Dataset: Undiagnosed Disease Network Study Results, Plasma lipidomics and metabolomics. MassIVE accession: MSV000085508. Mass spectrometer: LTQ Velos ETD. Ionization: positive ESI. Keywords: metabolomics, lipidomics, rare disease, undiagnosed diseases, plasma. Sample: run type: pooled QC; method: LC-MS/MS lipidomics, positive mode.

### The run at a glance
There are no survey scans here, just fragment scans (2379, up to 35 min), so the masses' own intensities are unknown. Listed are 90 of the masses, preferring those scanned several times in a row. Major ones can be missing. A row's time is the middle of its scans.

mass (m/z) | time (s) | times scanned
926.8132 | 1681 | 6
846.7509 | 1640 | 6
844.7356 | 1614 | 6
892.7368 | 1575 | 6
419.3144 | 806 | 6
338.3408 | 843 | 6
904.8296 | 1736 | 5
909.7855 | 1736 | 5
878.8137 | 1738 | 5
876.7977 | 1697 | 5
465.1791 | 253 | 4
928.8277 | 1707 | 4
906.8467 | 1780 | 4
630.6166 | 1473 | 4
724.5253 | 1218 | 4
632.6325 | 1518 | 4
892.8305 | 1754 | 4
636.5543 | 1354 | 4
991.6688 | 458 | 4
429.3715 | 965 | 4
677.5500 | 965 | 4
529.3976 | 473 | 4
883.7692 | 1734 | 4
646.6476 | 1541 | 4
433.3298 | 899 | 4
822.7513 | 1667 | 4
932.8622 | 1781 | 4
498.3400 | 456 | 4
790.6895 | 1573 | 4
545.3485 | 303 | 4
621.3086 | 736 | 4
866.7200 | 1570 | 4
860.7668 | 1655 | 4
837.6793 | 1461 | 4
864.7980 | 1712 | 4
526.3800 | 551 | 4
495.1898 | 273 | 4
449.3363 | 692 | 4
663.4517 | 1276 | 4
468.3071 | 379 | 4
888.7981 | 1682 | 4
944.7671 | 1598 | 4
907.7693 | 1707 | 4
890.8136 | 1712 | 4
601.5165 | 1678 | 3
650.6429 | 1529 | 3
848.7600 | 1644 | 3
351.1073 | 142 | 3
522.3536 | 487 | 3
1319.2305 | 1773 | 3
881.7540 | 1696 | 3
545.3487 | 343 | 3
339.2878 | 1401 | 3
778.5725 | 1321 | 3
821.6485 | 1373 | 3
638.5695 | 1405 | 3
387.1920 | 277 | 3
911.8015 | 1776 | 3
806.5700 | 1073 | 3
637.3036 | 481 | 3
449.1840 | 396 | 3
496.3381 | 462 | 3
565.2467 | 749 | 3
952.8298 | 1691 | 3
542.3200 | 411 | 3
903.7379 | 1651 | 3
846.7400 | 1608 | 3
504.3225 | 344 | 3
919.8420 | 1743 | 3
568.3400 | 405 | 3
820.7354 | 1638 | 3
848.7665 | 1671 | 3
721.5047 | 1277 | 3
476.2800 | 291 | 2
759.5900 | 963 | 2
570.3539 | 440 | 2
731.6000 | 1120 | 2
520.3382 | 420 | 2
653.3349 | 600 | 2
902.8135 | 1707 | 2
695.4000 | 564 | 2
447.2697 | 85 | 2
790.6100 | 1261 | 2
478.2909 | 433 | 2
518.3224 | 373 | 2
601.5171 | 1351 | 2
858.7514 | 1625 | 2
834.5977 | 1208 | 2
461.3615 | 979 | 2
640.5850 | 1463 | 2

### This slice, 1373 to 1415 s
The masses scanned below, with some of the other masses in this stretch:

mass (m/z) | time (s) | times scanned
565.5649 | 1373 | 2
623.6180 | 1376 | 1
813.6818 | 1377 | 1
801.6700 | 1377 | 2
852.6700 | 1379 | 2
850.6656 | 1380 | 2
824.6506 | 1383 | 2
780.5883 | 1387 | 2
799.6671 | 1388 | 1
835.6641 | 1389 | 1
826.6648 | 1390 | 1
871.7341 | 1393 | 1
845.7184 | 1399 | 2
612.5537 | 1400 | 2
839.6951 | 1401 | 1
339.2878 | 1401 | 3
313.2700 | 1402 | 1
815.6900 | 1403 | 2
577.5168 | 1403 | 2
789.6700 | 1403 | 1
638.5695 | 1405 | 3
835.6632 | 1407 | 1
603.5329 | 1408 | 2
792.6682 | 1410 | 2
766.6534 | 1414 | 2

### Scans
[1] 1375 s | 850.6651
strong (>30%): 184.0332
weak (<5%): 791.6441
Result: Tentative composition C50H93NO7P+. A better scan would help confirm this. Some main peaks are unassigned, so the spectrum may be mixed.

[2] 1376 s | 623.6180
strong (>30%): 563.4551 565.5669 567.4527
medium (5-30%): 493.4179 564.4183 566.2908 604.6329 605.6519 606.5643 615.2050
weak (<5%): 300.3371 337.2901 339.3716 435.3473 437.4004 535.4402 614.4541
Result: Reads as inorganic or metal-containing ion. A better scan would help confirm this. (p = 0.78)

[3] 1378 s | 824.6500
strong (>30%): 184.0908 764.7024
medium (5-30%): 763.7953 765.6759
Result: Tentative composition C48H91NO7P+. A better scan would help confirm this. Some main peaks are unassigned, so the spectrum may be mixed.

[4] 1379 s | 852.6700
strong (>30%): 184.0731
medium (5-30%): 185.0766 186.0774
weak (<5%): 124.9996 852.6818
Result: Probably PC O-42:5, C50H92NO7P, as [M+H]+. What was isolated is the M+2 isotope of that ion. (p = 0.71)

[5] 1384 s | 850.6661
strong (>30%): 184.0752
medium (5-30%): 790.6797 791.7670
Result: Probably PC O-42:5, C50H92NO7P, as [M+H]+. (p = 0.81).
Peak assignments:
m/z 184.0752 C12H10NO+

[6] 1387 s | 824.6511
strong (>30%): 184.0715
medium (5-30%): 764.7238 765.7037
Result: Level 3: PC O-40:4 | C48H90NO7P | [M+H]+.

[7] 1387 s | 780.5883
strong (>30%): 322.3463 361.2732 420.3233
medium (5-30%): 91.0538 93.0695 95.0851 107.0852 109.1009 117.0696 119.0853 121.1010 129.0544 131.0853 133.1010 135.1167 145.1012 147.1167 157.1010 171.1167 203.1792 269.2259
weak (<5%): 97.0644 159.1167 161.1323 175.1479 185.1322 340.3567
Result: Ion formula C45H83NO7P+; adduct and structure open. (p = 1.00). Class: Glycerophospholipids.
Peak assignments:
m/z 91.0538 C7H7+
m/z 93.0695 C7H9+
m/z 95.0851 C7H11+
m/z 107.0852 C8H11+
m/z 109.1009 C8H13+
m/z 117.0696 C9H9+
m/z 119.0853 C9H11+
m/z 121.1010 C9H13+
m/z 129.0544 C6H9O3+
m/z 131.0853 C10H11+
m/z 133.1010 C10H13+
m/z 135.1167 C10H15+
m/z 145.1012 C11H13+
m/z 147.1167 C11H15+
m/z 157.1010 C12H13+
m/z 161.1323 C12H17+
m/z 171.1167 C13H15+
m/z 185.1322 C14H17+
m/z 203.1792 C15H23+
m/z 269.2259 C20H29+
m/z 322.3463 C22H44N+
m/z 361.2732 C23H37O3+
m/z 420.3233 C22H47NO4P+

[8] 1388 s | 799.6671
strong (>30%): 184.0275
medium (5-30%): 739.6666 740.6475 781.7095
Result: C46H92N2O6P+; most likely C46H91N2O6P as [M+H]+. No structure assigned. A better scan would help confirm this. (p = 0.76).
Peak assignments:
m/z 184.0275 C8H9O3P+•

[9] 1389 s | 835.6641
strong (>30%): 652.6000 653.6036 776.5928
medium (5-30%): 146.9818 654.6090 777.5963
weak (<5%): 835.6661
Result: [M+Na]+ of SM 42:2;O2, C47H93N2O6P. (p = 1.00).
Peak assignments:
m/z 146.9818 C2H5NaO4P+
m/z 776.5928 C44H84NNaO6P+ (C3H9N lost)
m/z 835.6661 C47H93N2NaO6P+ (precursor)

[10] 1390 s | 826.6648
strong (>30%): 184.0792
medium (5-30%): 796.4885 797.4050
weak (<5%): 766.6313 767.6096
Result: Tentative composition C48H93NO7P+. A better scan would help confirm this. Some main peaks are unassigned, so the spectrum may be mixed.

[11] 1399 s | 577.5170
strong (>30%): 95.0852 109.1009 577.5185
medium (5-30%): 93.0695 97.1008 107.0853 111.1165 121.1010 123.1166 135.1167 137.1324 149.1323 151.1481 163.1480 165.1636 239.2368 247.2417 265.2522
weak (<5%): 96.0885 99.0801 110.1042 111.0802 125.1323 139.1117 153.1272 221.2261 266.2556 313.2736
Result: Ion formula C37H69O4+; adduct and structure open. (p = 1.00). Class: Glycerolipids.
Peak assignments:
m/z 93.0695 C7H9+
m/z 95.0852 C7H11+
m/z 97.1008 C7H13+
m/z 107.0853 C8H11+
m/z 109.1009 C8H13+
m/z 111.0802 C7H11O+
m/z 111.1165 C8H15+
m/z 121.1010 C9H13+
m/z 123.1166 C9H15+
m/z 125.1323 C9H17+
m/z 135.1167 C10H15+
m/z 137.1324 C10H17+
m/z 139.1117 C9H15O+
m/z 149.1323 C11H17+
m/z 151.1481 C11H19+
m/z 153.1272 C10H17O+
m/z 163.1480 C12H19+
m/z 165.1636 C12H21+
m/z 221.2261 C16H29+
m/z 239.2368 C16H31O+
m/z 247.2417 C18H31+
m/z 265.2522 C18H33O+
m/z 577.5185 C37H69O4+ (precursor)

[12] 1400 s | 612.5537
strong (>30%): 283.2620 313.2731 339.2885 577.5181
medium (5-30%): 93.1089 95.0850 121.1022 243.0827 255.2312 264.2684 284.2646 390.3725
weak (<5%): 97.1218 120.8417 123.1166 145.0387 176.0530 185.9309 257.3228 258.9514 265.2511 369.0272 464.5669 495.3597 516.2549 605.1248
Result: Ion formula C37H74NO5+; adduct and structure open. (p = 1.00). Class: Glycerolipids.
Peak assignments:
m/z 95.0850 C7H11+
m/z 123.1166 C9H15+
m/z 255.2312 C16H31O2+
m/z 264.2684 C18H34N+
m/z 265.2511 C18H33O+
m/z 283.2620 C18H35O2+
m/z 313.2731 C19H37O3+
m/z 339.2885 C21H39O3+
m/z 577.5181 C37H69O4+ (H2O + NH3 lost)

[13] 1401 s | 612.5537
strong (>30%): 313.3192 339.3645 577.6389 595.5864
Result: Ion formula C37H74NO5+; adduct and structure open. A better scan would help confirm this. Some main peaks are unassigned, so the spectrum may be mixed.

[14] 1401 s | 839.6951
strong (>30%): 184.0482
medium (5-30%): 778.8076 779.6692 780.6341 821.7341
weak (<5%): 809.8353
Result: Tentative composition C49H96N2O6P+. A better scan would help confirm this.

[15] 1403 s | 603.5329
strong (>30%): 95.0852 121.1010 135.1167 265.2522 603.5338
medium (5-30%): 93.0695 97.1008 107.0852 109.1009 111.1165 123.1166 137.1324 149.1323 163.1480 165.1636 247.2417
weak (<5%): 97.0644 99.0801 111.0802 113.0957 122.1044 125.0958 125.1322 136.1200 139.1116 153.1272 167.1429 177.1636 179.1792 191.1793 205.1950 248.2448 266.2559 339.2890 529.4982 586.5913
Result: Ion formula C39H71O4+; adduct and structure open. (p = 1.00). Class: Glycerolipids.
Peak assignments:
m/z 93.0695 C7H9+
m/z 95.0852 C7H11+
m/z 97.0644 C6H9O+
m/z 97.1008 C7H13+
m/z 99.0801 C6H11O+
m/z 107.0852 C8H11+
m/z 109.1009 C8H13+
m/z 111.0802 C7H11O+
m/z 111.1165 C8H15+
m/z 121.1010 C9H13+
m/z 123.1166 C9H15+
m/z 125.0958 C8H13O+
m/z 125.1322 C9H17+
m/z 135.1167 C10H15+
m/z 137.1324 C10H17+
m/z 139.1116 C9H15O+
m/z 149.1323 C11H17+
m/z 153.1272 C10H17O+
m/z 163.1480 C12H19+
m/z 165.1636 C12H21+
m/z 167.1429 C11H19O+
m/z 177.1636 C13H21+
m/z 191.1793 C14H23+
m/z 205.1950 C15H25+
m/z 247.2417 C18H31+
m/z 265.2522 C18H33O+
m/z 339.2890 C21H39O3+
m/z 529.4982 C36H65O2+ (C3H6O2 lost)
m/z 603.5338 C39H71O4+ (precursor)

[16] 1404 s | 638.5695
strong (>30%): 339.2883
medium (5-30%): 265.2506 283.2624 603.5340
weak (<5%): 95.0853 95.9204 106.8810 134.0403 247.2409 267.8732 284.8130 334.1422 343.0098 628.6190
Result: Level 3: DG 18:1_18:1 | C39H72O5 | [M+NH4]+.
Peak assignments:
m/z 95.0853 C7H11+
m/z 283.2624 C18H35O2+
m/z 339.2883 C21H39O3+
m/z 603.5340 C39H71O4+ (H2O + NH3 lost)

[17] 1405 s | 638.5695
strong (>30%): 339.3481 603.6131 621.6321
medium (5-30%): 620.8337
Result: Tentative composition C39H76NO5+. Some main peaks are unassigned, so the spectrum may be mixed.

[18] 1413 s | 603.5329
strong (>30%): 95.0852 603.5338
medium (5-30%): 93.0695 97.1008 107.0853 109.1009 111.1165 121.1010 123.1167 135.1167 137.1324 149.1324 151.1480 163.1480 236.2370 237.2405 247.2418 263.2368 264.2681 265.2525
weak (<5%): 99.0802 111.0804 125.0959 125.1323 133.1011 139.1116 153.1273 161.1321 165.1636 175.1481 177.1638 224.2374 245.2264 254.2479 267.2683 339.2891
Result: C39H71O4+; most likely C39H72O5 as [M+H-H2O]+. No structure assigned. (p = 0.87). Class: Glycerolipids.
Peak assignments:
m/z 93.0695 C7H9+
m/z 95.0852 C7H11+
m/z 97.1008 C7H13+
m/z 99.0802 C6H11O+
m/z 107.0853 C8H11+
m/z 109.1009 C8H13+
m/z 111.0804 C7H11O+
m/z 111.1165 C8H15+
m/z 121.1010 C9H13+
m/z 123.1167 C9H15+
m/z 125.0959 C8H13O+
m/z 125.1323 C9H17+
m/z 133.1011 C10H13+
m/z 135.1167 C10H15+
m/z 137.1324 C10H17+
m/z 139.1116 C9H15O+
m/z 149.1324 C11H17+
m/z 151.1480 C11H19+
m/z 153.1273 C10H17O+
m/z 161.1321 C12H17+
m/z 163.1480 C12H19+
m/z 165.1636 C12H21+
m/z 175.1481 C13H19+
m/z 177.1638 C13H21+
m/z 245.2264 C18H29+
m/z 247.2418 C18H31+
m/z 263.2368 C18H31O+
m/z 265.2525 C18H33O+
m/z 267.2683 C18H35O+
m/z 339.2891 C21H39O3+
m/z 603.5338 C39H71O4+ (precursor)

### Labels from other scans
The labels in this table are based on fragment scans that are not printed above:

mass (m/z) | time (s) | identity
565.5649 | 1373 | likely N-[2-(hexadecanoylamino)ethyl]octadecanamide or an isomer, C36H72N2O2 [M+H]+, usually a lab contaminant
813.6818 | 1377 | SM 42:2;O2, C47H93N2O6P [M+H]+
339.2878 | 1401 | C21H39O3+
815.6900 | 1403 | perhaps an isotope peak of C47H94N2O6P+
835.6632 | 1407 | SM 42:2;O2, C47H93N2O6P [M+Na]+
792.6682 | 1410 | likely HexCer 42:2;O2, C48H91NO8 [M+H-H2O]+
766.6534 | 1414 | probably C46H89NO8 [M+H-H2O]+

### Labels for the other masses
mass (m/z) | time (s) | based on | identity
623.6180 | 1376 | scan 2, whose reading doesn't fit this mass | unlabelled
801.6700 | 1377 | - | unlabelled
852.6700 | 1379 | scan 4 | perhaps an isotope peak of C50H93NO7P+
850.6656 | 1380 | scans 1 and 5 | likely PC O-42:5, C50H92NO7P [M+H]+
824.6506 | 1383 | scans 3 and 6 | PC O-40:4, C48H90NO7P [M+H]+
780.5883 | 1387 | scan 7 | C45H83NO7P+
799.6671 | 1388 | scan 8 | probably C46H91N2O6P [M+H]+
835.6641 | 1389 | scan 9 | SM 42:2;O2, C47H93N2O6P [M+Na]+
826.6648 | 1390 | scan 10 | tentatively C48H93NO7P+ (the spectrum may be mixed)
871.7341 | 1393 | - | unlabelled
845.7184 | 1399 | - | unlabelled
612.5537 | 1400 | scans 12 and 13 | C37H74NO5+
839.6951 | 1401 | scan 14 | tentatively C49H96N2O6P+
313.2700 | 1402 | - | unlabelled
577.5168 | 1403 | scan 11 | C37H69O4+
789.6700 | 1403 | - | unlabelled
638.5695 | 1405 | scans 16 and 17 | DG 18:1_18:1, C39H72O5 [M+NH4]+
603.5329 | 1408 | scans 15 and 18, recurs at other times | probably C39H72O5 [M+H-H2O]+ (perhaps background, or a peak's tail)